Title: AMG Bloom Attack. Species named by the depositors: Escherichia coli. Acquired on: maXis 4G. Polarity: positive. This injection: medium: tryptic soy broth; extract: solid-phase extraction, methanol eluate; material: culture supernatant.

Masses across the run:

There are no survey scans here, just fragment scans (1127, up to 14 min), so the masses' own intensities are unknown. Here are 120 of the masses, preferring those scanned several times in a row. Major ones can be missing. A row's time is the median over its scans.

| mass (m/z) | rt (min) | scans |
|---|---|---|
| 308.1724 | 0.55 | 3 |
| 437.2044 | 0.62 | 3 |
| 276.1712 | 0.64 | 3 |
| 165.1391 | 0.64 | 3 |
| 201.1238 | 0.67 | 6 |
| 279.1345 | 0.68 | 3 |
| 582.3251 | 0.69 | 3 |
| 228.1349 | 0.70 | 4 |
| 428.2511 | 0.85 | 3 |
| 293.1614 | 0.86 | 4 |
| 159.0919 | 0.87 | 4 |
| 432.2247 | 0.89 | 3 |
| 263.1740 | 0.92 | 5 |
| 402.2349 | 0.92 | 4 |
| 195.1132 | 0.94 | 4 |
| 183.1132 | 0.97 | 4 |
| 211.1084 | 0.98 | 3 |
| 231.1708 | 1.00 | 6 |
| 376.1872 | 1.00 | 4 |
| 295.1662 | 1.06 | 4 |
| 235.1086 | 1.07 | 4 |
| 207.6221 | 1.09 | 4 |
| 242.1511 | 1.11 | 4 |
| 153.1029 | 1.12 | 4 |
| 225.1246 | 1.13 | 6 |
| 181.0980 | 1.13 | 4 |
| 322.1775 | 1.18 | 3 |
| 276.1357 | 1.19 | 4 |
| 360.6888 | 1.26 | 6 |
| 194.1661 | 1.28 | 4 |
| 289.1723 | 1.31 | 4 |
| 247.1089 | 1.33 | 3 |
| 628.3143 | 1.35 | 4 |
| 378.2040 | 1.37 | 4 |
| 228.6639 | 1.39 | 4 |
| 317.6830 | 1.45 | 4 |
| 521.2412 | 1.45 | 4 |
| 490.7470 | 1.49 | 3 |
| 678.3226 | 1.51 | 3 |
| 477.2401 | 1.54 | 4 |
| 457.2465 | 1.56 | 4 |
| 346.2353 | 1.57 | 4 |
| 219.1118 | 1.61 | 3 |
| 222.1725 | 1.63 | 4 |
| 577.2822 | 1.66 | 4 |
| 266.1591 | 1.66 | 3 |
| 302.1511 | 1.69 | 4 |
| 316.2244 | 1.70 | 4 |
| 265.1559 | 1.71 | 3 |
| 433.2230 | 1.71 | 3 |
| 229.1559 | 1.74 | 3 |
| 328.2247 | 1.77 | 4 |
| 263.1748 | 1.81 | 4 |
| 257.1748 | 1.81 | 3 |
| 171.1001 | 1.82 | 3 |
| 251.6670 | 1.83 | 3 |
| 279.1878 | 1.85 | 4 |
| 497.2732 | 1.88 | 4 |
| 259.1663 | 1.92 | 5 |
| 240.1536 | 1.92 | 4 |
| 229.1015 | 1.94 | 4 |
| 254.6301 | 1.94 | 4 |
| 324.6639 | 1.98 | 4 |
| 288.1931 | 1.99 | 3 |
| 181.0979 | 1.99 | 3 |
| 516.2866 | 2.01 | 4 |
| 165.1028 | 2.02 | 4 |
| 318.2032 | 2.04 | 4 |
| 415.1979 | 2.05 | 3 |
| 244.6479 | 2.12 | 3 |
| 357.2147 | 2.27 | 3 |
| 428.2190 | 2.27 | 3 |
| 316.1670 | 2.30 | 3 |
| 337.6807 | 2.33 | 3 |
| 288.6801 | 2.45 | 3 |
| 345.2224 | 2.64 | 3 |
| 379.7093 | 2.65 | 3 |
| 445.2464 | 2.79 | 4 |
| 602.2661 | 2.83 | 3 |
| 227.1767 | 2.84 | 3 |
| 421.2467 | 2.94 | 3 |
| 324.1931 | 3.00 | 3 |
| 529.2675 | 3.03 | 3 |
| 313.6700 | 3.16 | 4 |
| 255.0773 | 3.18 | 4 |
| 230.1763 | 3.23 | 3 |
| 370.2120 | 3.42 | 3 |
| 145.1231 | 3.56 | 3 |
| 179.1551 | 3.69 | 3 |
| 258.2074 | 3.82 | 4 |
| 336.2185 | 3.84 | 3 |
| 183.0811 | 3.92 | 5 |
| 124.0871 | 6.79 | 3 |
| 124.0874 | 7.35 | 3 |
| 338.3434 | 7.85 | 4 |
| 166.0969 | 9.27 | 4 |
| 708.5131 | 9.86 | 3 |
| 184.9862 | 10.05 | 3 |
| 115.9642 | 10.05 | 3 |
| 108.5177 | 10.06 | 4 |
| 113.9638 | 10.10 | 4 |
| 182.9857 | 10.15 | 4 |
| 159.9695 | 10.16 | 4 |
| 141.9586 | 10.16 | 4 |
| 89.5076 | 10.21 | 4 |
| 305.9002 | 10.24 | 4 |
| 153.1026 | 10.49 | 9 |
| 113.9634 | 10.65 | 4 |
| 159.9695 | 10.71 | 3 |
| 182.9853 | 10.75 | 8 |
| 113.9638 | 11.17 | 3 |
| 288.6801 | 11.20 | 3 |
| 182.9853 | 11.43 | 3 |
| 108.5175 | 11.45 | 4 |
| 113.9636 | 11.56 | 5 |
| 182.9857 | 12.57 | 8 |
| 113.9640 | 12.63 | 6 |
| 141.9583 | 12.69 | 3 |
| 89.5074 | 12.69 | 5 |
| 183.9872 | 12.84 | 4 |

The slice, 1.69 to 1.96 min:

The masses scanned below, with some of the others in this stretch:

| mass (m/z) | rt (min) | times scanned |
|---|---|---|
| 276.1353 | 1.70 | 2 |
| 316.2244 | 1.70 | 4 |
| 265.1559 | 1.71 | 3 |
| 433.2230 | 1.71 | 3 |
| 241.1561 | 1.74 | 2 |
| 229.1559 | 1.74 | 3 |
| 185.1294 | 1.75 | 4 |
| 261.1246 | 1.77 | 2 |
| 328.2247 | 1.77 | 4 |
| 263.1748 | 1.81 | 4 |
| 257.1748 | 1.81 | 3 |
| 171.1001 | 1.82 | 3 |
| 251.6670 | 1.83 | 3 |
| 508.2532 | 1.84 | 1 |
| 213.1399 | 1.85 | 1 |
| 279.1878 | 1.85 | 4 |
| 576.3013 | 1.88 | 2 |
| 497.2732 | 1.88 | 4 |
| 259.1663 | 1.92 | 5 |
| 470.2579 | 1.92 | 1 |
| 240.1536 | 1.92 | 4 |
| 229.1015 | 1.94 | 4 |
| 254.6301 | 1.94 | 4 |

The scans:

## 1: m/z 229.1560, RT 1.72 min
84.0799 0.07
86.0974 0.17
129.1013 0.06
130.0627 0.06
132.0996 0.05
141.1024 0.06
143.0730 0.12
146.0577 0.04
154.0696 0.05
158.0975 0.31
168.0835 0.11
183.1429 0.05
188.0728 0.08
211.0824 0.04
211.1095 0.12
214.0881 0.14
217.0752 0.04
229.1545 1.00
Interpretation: Best ion formula, uncertain: C11H21N2O3+. A better scan would help confirm this.

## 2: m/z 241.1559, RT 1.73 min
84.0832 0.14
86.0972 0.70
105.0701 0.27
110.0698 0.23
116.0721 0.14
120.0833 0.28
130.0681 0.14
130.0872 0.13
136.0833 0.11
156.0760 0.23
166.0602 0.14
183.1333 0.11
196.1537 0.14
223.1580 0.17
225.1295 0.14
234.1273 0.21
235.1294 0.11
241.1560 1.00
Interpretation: Composition C12H21N2O3+; not identified further. A better scan would help confirm this.

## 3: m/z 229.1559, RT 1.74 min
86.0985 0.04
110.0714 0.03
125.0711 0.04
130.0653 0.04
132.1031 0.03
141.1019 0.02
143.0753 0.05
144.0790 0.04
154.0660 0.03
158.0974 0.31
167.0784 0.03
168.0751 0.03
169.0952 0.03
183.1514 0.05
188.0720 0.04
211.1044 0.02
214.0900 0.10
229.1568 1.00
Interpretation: Best ion formula, uncertain: C11H21N2O3+. A better scan would help confirm this. (p = 0.81).
Fragment ions:
  229.1568 C11H21N2O3+ (precursor)
  158.0974 C11H12N+
  141.1019 C7H13N2O+ (C4H8O2 lost)
  132.1031 C6H14NO2+ (C5H7NO lost)
  130.0653 C9H8N+
  125.0711 C6H9N2O+

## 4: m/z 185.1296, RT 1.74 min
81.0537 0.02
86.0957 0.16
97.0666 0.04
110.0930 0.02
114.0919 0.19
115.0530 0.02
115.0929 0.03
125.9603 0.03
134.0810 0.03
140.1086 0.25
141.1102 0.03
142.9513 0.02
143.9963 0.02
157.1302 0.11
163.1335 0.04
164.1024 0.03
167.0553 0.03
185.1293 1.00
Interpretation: C9H17N2O2+; most likely C9H16N2O2 as [M+H]+. No structure assigned. (p = 0.80).
Candidates for C9H16N2O2 [M+H]+, with the chance of each:
  3-methyl-6-(2-methylpropyl)piperazine-2,5-dione, CC(C)CC1NC(=O)C(C)NC1=O 0.14
  3-(oxan-4-yl)piperazin-2-one, O=C1NCCNC1C1CCOCC1 0.05
  3-[(2S)-Butan-2-yl]-6-methylpiperazine-2,5-dione, CCC(C)C1NC(=O)C(C)NC1=O 0.03
  other 0.78
Fragment ions:
  185.1293 C9H17N2O2+ (precursor)
  140.1086 C8H14NO+ (CH3NO lost)
  114.0919 C6H12NO+ (C3H5NO lost)
  86.0957 C5H12N+ (C4H5NO2 lost)

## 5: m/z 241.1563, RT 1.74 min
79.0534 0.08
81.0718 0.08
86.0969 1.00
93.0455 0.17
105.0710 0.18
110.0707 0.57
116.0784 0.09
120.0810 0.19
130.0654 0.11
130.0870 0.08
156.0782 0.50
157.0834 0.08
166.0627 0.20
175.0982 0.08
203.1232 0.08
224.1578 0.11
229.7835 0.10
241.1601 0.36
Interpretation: Composition C12H21N2O3+; not identified further. A better scan would help confirm this. (p = 0.93).
Fragment ions:
  130.0870 C6H12NO2+
  130.0654 C9H8N+
  120.0810 C8H10N+
  105.0710 C8H9+
  93.0455 C5H5N2+
  86.0969 C5H12N+
  79.0534 C6H7+

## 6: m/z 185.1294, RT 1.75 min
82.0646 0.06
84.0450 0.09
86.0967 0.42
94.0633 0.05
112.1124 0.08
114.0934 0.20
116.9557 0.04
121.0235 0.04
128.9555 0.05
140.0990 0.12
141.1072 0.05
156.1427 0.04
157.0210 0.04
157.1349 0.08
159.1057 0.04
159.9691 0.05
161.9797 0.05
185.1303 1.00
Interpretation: C9H17N2O2+; most likely C9H16N2O2 as [M+H]+. No structure assigned. (p = 0.78). Class: Carboxylic acids and derivatives.
Candidates for C9H16N2O2 [M+H]+, with the chance of each:
  3-methyl-6-(2-methylpropyl)piperazine-2,5-dione, CC(C)CC1NC(=O)C(C)NC1=O 0.14
  3-[(2S)-Butan-2-yl]-6-methylpiperazine-2,5-dione, CCC(C)C1NC(=O)C(C)NC1=O 0.05
  other 0.81
Fragment ions:
  185.1303 C9H17N2O2+ (precursor)
  157.1349 C8H17N2O+ (CO lost)
  112.1124 C7H14N+ (C2H3NO2 lost)
  86.0967 C5H12N+ (C4H5NO2 lost)
  84.0450 C4H6NO+
  82.0646 C5H8N+

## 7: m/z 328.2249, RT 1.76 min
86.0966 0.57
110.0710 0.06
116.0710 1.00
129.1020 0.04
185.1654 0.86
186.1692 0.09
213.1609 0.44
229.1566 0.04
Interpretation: C16H30N3O4+; most likely C16H29N3O4 as [M+H]+. No structure assigned. (p = 1.00).
Candidates for C16H29N3O4 [M+H]+, with the chance of each:
  Val-Leu-Pro, CC(C)CC(NC(=O)C(N)C(C)C)C(=O)N1CCCC1C(=O)O 0.29
  Val-Ile-Pro, CCC(C)C(NC(=O)C(N)C(C)C)C(=O)N1CCCC1C(=O)O 0.14
  Ile-Val-Pro, CCC(C)C(N)C(=O)NC(C(=O)N1CCCC1C(=O)O)C(C)C 0.06
  Leu-Val-Pro, CC(C)CC(N)C(=O)NC(C(=O)N1CCCC1C(=O)O)C(C)C 0.05
  other 0.46
Fragment ions:
  229.1566 C11H21N2O3+ (C5H9NO lost)
  213.1609 C11H21N2O2+
  185.1654 C10H21N2O+
  129.1020 C6H13N2O+
  116.0710 C5H10NO2+
  110.0710 C5H8N3+
  86.0966 C5H12N+

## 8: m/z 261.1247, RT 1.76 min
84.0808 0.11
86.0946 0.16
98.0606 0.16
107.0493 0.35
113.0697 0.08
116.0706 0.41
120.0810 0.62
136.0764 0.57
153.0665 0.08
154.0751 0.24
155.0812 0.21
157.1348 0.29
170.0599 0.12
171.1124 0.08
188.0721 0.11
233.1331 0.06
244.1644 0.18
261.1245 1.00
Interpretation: [M+H]+ of C14H16N2O3; probably cyclo(tyrosyl-prolyl), O=C1NC(Cc2ccc(O)cc2)C(=O)N2CCCC12 or a near isomer. (p = 0.85).
Fragment ions:
  261.1245 C14H17N2O3+ (precursor)
  188.0721 C11H10NO2+ (C3H7NO lost)
  170.0599 C11H8NO+ (C3H9NO2 lost)
  155.0812 C7H11N2O2+
  153.0665 C7H9N2O2+
  136.0764 C8H10NO+
  120.0810 C8H10N+
  116.0706 C5H10NO2+
  113.0697 C5H9N2O+
  107.0493 C7H7O+
  98.0606 C5H8NO+
  84.0808 C5H10N+

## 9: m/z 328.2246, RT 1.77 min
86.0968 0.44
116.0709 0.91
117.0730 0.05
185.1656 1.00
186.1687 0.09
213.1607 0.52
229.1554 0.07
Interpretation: C16H30N3O4+; most likely C16H29N3O4 as [M+H]+. No structure assigned. (p = 1.00). Class: Carboxylic acids and derivatives.
Candidates for C16H29N3O4 [M+H]+, with the chance of each:
  Val-Leu-Pro, CC(C)CC(NC(=O)C(N)C(C)C)C(=O)N1CCCC1C(=O)O 0.29
  Val-Ile-Pro, CCC(C)C(NC(=O)C(N)C(C)C)C(=O)N1CCCC1C(=O)O 0.14
  Ile-Val-Pro, CCC(C)C(N)C(=O)NC(C(=O)N1CCCC1C(=O)O)C(C)C 0.06
  Leu-Val-Pro, CC(C)CC(N)C(=O)NC(C(=O)N1CCCC1C(=O)O)C(C)C 0.05
  other 0.46
Fragment ions:
  229.1554 C11H21N2O3+ (C5H9NO lost)
  213.1607 C11H21N2O2+
  185.1656 C10H21N2O+
  116.0709 C5H10NO2+
  86.0968 C5H12N+

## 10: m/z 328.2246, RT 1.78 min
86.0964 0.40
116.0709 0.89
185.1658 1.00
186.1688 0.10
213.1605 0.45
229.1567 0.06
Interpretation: C16H30N3O4+; most likely C16H29N3O4 as [M+H]+. No structure assigned. (p = 1.00). Class: Carboxylic acids and derivatives.
Candidates for C16H29N3O4 [M+H]+, with the chance of each:
  Val-Leu-Pro, CC(C)CC(NC(=O)C(N)C(C)C)C(=O)N1CCCC1C(=O)O 0.29
  Val-Ile-Pro, CCC(C)C(NC(=O)C(N)C(C)C)C(=O)N1CCCC1C(=O)O 0.14
  Ile-Val-Pro, CCC(C)C(N)C(=O)NC(C(=O)N1CCCC1C(=O)O)C(C)C 0.06
  Leu-Val-Pro, CC(C)CC(N)C(=O)NC(C(=O)N1CCCC1C(=O)O)C(C)C 0.05
  other 0.46
Fragment ions:
  229.1567 C11H21N2O3+ (C5H9NO lost)
  213.1605 C11H21N2O2+
  185.1658 C10H21N2O+
  116.0709 C5H10NO2+
  86.0964 C5H12N+

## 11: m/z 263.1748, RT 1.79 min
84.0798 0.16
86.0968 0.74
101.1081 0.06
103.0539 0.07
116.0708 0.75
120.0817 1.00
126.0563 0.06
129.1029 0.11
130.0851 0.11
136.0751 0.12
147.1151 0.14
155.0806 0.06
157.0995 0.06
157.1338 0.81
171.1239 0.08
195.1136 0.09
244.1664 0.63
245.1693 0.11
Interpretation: Best ion formula, uncertain: C15H23N2O2+. A better scan would help confirm this. (p = 0.64).
Fragment ions:
  195.1136 C10H15N2O2+ (C5H8 lost)
  157.1338 C8H17N2O+
  155.0806 C7H11N2O2+
  136.0751 C8H10NO+
  130.0851 C6H12NO2+
  129.1029 C6H13N2O+
  126.0563 C6H8NO2+
  120.0817 C8H10N+
  116.0708 C5H10NO2+
  103.0539 C8H7+
  101.1081 C5H13N2+
  86.0968 C5H12N+
  84.0798 C5H10N+

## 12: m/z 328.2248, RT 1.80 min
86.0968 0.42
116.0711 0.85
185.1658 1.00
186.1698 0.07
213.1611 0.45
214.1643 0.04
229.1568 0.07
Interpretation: C16H30N3O4+; most likely C16H29N3O4 as [M+H]+. No structure assigned. (p = 0.98). Class: Carboxylic acids and derivatives.
Candidates for C16H29N3O4 [M+H]+, with the chance of each:
  Ile-Val-Pro, CCC(C)C(N)C(=O)NC(C(=O)N1CCCC1C(=O)O)C(C)C 0.10
  Val-Ile-Pro, CCC(C)C(NC(=O)C(N)C(C)C)C(=O)N1CCCC1C(=O)O 0.08
  Leu-Val-Pro, CC(C)CC(N)C(=O)NC(C(=O)N1CCCC1C(=O)O)C(C)C 0.06
  Val-Leu-Pro, CC(C)CC(NC(=O)C(N)C(C)C)C(=O)N1CCCC1C(=O)O 0.04
  other 0.72
Fragment ions:
  213.1611 C11H21N2O2+
  185.1658 C10H21N2O+
  116.0711 C5H10NO2+
  86.0968 C5H12N+

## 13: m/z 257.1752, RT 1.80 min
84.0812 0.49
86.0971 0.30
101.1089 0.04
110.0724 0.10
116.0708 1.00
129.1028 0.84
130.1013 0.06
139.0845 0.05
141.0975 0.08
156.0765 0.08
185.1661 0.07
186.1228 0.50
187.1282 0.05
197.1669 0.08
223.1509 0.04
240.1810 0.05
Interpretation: Fragments with one fitting formula: 86.0971 C5H12N+, 84.0812 C5H10N+. Often a marker: 86.0971 (leucine or isoleucine immonium), 84.0812 (lysine or pipecolate immonium); isomers are possible. Formula: undetermined. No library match.

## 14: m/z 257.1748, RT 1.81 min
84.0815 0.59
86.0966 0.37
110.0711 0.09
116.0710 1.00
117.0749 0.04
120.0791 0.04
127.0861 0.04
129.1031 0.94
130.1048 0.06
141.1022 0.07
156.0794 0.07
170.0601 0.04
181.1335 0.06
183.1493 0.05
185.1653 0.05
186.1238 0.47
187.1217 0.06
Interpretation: Fragments with one fitting formula: 86.0966 C5H12N+, 84.0815 C5H10N+. Often a marker: 86.0966 (leucine or isoleucine immonium), 84.0815 (lysine or pipecolate immonium); isomers are possible. Formula: undetermined. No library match.

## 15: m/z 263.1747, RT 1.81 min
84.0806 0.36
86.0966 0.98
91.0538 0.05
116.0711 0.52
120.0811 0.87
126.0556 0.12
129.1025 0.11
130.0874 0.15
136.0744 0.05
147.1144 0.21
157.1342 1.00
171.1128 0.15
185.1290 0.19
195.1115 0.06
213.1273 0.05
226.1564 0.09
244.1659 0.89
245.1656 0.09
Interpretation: Best ion formula, uncertain: C15H23N2O2+. A better scan would help confirm this. (p = 0.61).
Fragment ions:
  245.1656 C15H21N2O+ (H2O lost)
  195.1115 C10H15N2O2+ (C5H8 lost)
  185.1290 C9H17N2O2+ (C6H6 lost)
  171.1128 C8H15N2O2+ (C7H8 lost)
  157.1342 C8H17N2O+
  147.1144 C6H15N2O2+
  136.0744 C8H10NO+
  130.0874 C6H12NO2+
  129.1025 C6H13N2O+
  126.0556 C6H8NO2+
  120.0811 C8H10N+
  116.0711 C5H10NO2+
  91.0538 C7H7+
  86.0966 C5H12N+
  84.0806 C5H10N+

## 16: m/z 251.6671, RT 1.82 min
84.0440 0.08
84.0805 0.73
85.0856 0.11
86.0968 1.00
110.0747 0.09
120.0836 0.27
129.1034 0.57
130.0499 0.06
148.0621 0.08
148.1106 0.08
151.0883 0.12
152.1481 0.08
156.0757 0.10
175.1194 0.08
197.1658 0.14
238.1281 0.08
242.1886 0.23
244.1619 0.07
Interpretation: Formula: undetermined. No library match.

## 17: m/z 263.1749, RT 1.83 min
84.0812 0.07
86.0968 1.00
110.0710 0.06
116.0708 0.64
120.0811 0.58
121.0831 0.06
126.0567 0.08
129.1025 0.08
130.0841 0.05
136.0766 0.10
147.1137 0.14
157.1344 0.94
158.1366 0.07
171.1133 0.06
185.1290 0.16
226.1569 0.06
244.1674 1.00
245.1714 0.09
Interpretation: Best ion formula, uncertain: C15H23N2O2+. A better scan would help confirm this. (p = 0.65).
Fragment ions:
  185.1290 C9H17N2O2+ (C6H6 lost)
  171.1133 C8H15N2O2+ (C7H8 lost)
  157.1344 C8H17N2O+
  147.1137 C6H15N2O2+
  136.0766 C8H10NO+
  129.1025 C6H13N2O+
  126.0567 C6H8NO2+
  120.0811 C8H10N+
  116.0708 C5H10NO2+
  86.0968 C5H12N+
  84.0812 C5H10N+

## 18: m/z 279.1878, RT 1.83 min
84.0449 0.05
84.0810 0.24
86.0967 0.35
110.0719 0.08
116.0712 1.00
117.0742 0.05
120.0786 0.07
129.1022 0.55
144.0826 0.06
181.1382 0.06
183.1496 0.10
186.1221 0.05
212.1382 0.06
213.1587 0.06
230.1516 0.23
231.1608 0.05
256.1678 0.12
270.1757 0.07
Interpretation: Fragments with one fitting formula: 116.0712 C5H10NO2+, 86.0967 C5H12N+, 84.0810 C5H10N+. Often a marker: 86.0967 (leucine or isoleucine immonium), 84.0810 (lysine or pipecolate immonium); isomers are possible. Formula: undetermined. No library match.

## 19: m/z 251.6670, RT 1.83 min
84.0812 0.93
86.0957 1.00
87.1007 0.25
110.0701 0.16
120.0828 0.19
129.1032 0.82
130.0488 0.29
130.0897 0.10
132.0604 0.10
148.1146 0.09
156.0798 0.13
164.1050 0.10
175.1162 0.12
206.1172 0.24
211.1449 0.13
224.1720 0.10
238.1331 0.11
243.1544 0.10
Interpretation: Formula: undetermined. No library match.

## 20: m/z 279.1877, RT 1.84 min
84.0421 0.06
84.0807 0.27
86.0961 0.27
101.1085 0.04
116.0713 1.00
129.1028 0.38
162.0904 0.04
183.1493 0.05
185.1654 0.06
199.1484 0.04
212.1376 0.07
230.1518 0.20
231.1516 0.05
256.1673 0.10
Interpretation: Fragments with one fitting formula: 116.0713 C5H10NO2+, 86.0961 C5H12N+, 84.0807 C5H10N+. Often a marker: 86.0961 (leucine or isoleucine immonium), 84.0807 (lysine or pipecolate immonium); isomers are possible. Formula: undetermined. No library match.

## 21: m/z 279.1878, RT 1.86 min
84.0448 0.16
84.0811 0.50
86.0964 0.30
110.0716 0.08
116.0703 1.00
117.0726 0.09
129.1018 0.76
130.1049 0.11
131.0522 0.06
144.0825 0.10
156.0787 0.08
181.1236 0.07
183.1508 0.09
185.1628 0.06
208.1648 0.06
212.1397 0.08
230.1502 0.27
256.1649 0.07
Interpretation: Fragments with one fitting formula: 86.0964 C5H12N+, 84.0811 C5H10N+. Often a marker: 86.0964 (leucine or isoleucine immonium), 84.0811 (lysine or pipecolate immonium); isomers are possible. Formula: undetermined. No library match.

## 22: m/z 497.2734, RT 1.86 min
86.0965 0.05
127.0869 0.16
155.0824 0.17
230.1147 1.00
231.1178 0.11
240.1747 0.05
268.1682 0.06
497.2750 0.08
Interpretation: Tentatively CCC(C)C(NC(=O)C1CCCN1C(=O)CN)C(=O)N1CCCC1C(=O)NC(CC(N)=O)C(=O)O or a related isomer (C22H36N6O7, [M+H]+). (p = 0.52).
Fragment ions:
  240.1747 C17H22N+
  230.1147 C9H16N3O4+
  155.0824 C7H11N2O2+
  127.0869 C6H11N2O+
  86.0965 C5H12N+

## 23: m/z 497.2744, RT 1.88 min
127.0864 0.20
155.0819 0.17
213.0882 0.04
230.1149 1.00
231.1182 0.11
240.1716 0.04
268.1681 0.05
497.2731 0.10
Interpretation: Tentatively CCC(C)C(NC(=O)C1CCCN1C(=O)CN)C(=O)N1CCCC1C(=O)NC(CC(N)=O)C(=O)O or a related isomer (C22H36N6O7, [M+H]+). (p = 0.52).
Fragment ions:
  497.2731 C22H37N6O7+ (precursor)
  240.1716 C12H22N3O2+
  230.1149 C9H16N3O4+
  155.0819 C7H11N2O2+
  127.0864 C6H11N2O+

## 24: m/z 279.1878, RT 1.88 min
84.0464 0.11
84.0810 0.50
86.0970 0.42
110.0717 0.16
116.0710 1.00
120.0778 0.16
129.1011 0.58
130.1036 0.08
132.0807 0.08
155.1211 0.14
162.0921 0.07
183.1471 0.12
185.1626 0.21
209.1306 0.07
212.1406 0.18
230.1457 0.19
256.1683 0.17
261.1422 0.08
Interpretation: Fragments with one fitting formula: 116.0710 C5H10NO2+, 86.0970 C5H12N+, 84.0810 C5H10N+. Often a marker: 86.0970 (leucine or isoleucine immonium), 84.0810 (lysine or pipecolate immonium); isomers are possible. Formula: undetermined. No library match.

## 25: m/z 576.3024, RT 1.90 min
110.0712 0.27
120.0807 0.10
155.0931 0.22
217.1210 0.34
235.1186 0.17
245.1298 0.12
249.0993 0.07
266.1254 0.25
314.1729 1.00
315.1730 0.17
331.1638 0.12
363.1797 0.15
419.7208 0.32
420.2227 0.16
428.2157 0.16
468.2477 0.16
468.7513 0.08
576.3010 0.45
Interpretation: Formula: undetermined. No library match.

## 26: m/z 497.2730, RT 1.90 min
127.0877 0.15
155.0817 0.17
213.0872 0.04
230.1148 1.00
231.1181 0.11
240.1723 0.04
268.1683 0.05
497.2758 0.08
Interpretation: Tentatively CCC(C)C(NC(=O)C1CCCN1C(=O)CN)C(=O)N1CCCC1C(=O)NC(CC(N)=O)C(=O)O or a related isomer (C22H36N6O7, [M+H]+). (p = 0.52). Class: Polypeptides.
Fragment ions:
  497.2758 C22H37N6O7+ (precursor)
  230.1148 C9H16N3O4+
  155.0817 C7H11N2O2+
  127.0877 C6H11N2O+

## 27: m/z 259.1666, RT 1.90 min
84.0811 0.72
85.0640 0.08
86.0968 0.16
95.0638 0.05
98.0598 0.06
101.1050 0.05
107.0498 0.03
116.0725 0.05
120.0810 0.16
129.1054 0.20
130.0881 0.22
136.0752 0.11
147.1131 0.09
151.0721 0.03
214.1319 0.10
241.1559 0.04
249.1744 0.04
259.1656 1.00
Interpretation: C12H23N2O4+; most likely C12H22N2O4 as [M+H]+. No structure assigned. (p = 0.89). Class: Carboxylic acids and derivatives.
Candidates for C12H22N2O4 [M+H]+, with the chance of each:
  CC(=O)CCCC(=O)NC(CCCCN)C(=O)O (in silico) 0.12
  other 0.88
Fragment ions:
  259.1656 C12H23N2O4+ (precursor)
  241.1559 C12H21N2O3+ (H2O lost)
  151.0721 C4H11N2O4+
  147.1131 C6H15N2O2+
  136.0752 C8H10NO+
  120.0810 C8H10N+
  107.0498 C7H7O+
  98.0598 C5H8NO+
  86.0968 C5H12N+
  85.0640 C5H9O+
  84.0811 C5H10N+

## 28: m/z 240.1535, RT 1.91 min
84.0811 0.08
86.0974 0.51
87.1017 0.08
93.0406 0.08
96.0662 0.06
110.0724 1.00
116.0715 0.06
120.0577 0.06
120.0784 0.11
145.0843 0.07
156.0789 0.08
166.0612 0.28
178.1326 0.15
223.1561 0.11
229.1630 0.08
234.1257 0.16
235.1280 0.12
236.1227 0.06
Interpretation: Fragments with one fitting formula: 86.0974 C5H12N+, 84.0811 C5H10N+. Often a marker: 86.0974 (leucine or isoleucine immonium); isomers are possible. Formula: undetermined. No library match.

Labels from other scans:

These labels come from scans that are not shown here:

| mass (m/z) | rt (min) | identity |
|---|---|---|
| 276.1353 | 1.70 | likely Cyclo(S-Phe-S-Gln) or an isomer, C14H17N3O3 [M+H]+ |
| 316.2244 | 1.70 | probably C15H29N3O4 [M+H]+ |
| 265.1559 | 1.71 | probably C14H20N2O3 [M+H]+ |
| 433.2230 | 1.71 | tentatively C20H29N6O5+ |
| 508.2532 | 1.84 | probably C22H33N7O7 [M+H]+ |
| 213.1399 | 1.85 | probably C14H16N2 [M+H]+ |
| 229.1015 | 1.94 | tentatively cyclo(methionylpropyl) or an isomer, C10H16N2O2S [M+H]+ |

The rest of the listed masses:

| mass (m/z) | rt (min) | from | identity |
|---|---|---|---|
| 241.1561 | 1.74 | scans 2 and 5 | probably C12H21N2O3+ |
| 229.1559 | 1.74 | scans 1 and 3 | tentatively C11H21N2O3+ |
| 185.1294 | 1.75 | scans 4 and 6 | probably C9H16N2O2 [M+H]+ |
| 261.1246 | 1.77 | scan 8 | likely cyclo(tyrosyl-prolyl) or an isomer, C14H16N2O3 [M+H]+ |
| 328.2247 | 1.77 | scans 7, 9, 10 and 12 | probably C16H29N3O4 [M+H]+ |
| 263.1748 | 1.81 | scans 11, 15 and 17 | tentatively C15H23N2O2+ |
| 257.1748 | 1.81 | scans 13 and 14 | no label |
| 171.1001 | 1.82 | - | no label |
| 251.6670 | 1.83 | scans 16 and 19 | no label |
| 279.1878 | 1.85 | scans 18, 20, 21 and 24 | no label |
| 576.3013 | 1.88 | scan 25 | no label |
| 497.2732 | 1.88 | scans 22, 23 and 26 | tentatively CCC(C)C(NC(=O)C1CCCN1C(=O)CN)C(=O)N1CCCC1C(=O)NC(CC(N)=O)C(=O)O or an isomer, C22H36N6O7 [M+H]+ |
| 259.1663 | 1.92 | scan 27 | probably C12H22N2O4 [M+H]+ |
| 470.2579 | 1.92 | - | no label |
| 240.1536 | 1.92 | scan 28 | no label |
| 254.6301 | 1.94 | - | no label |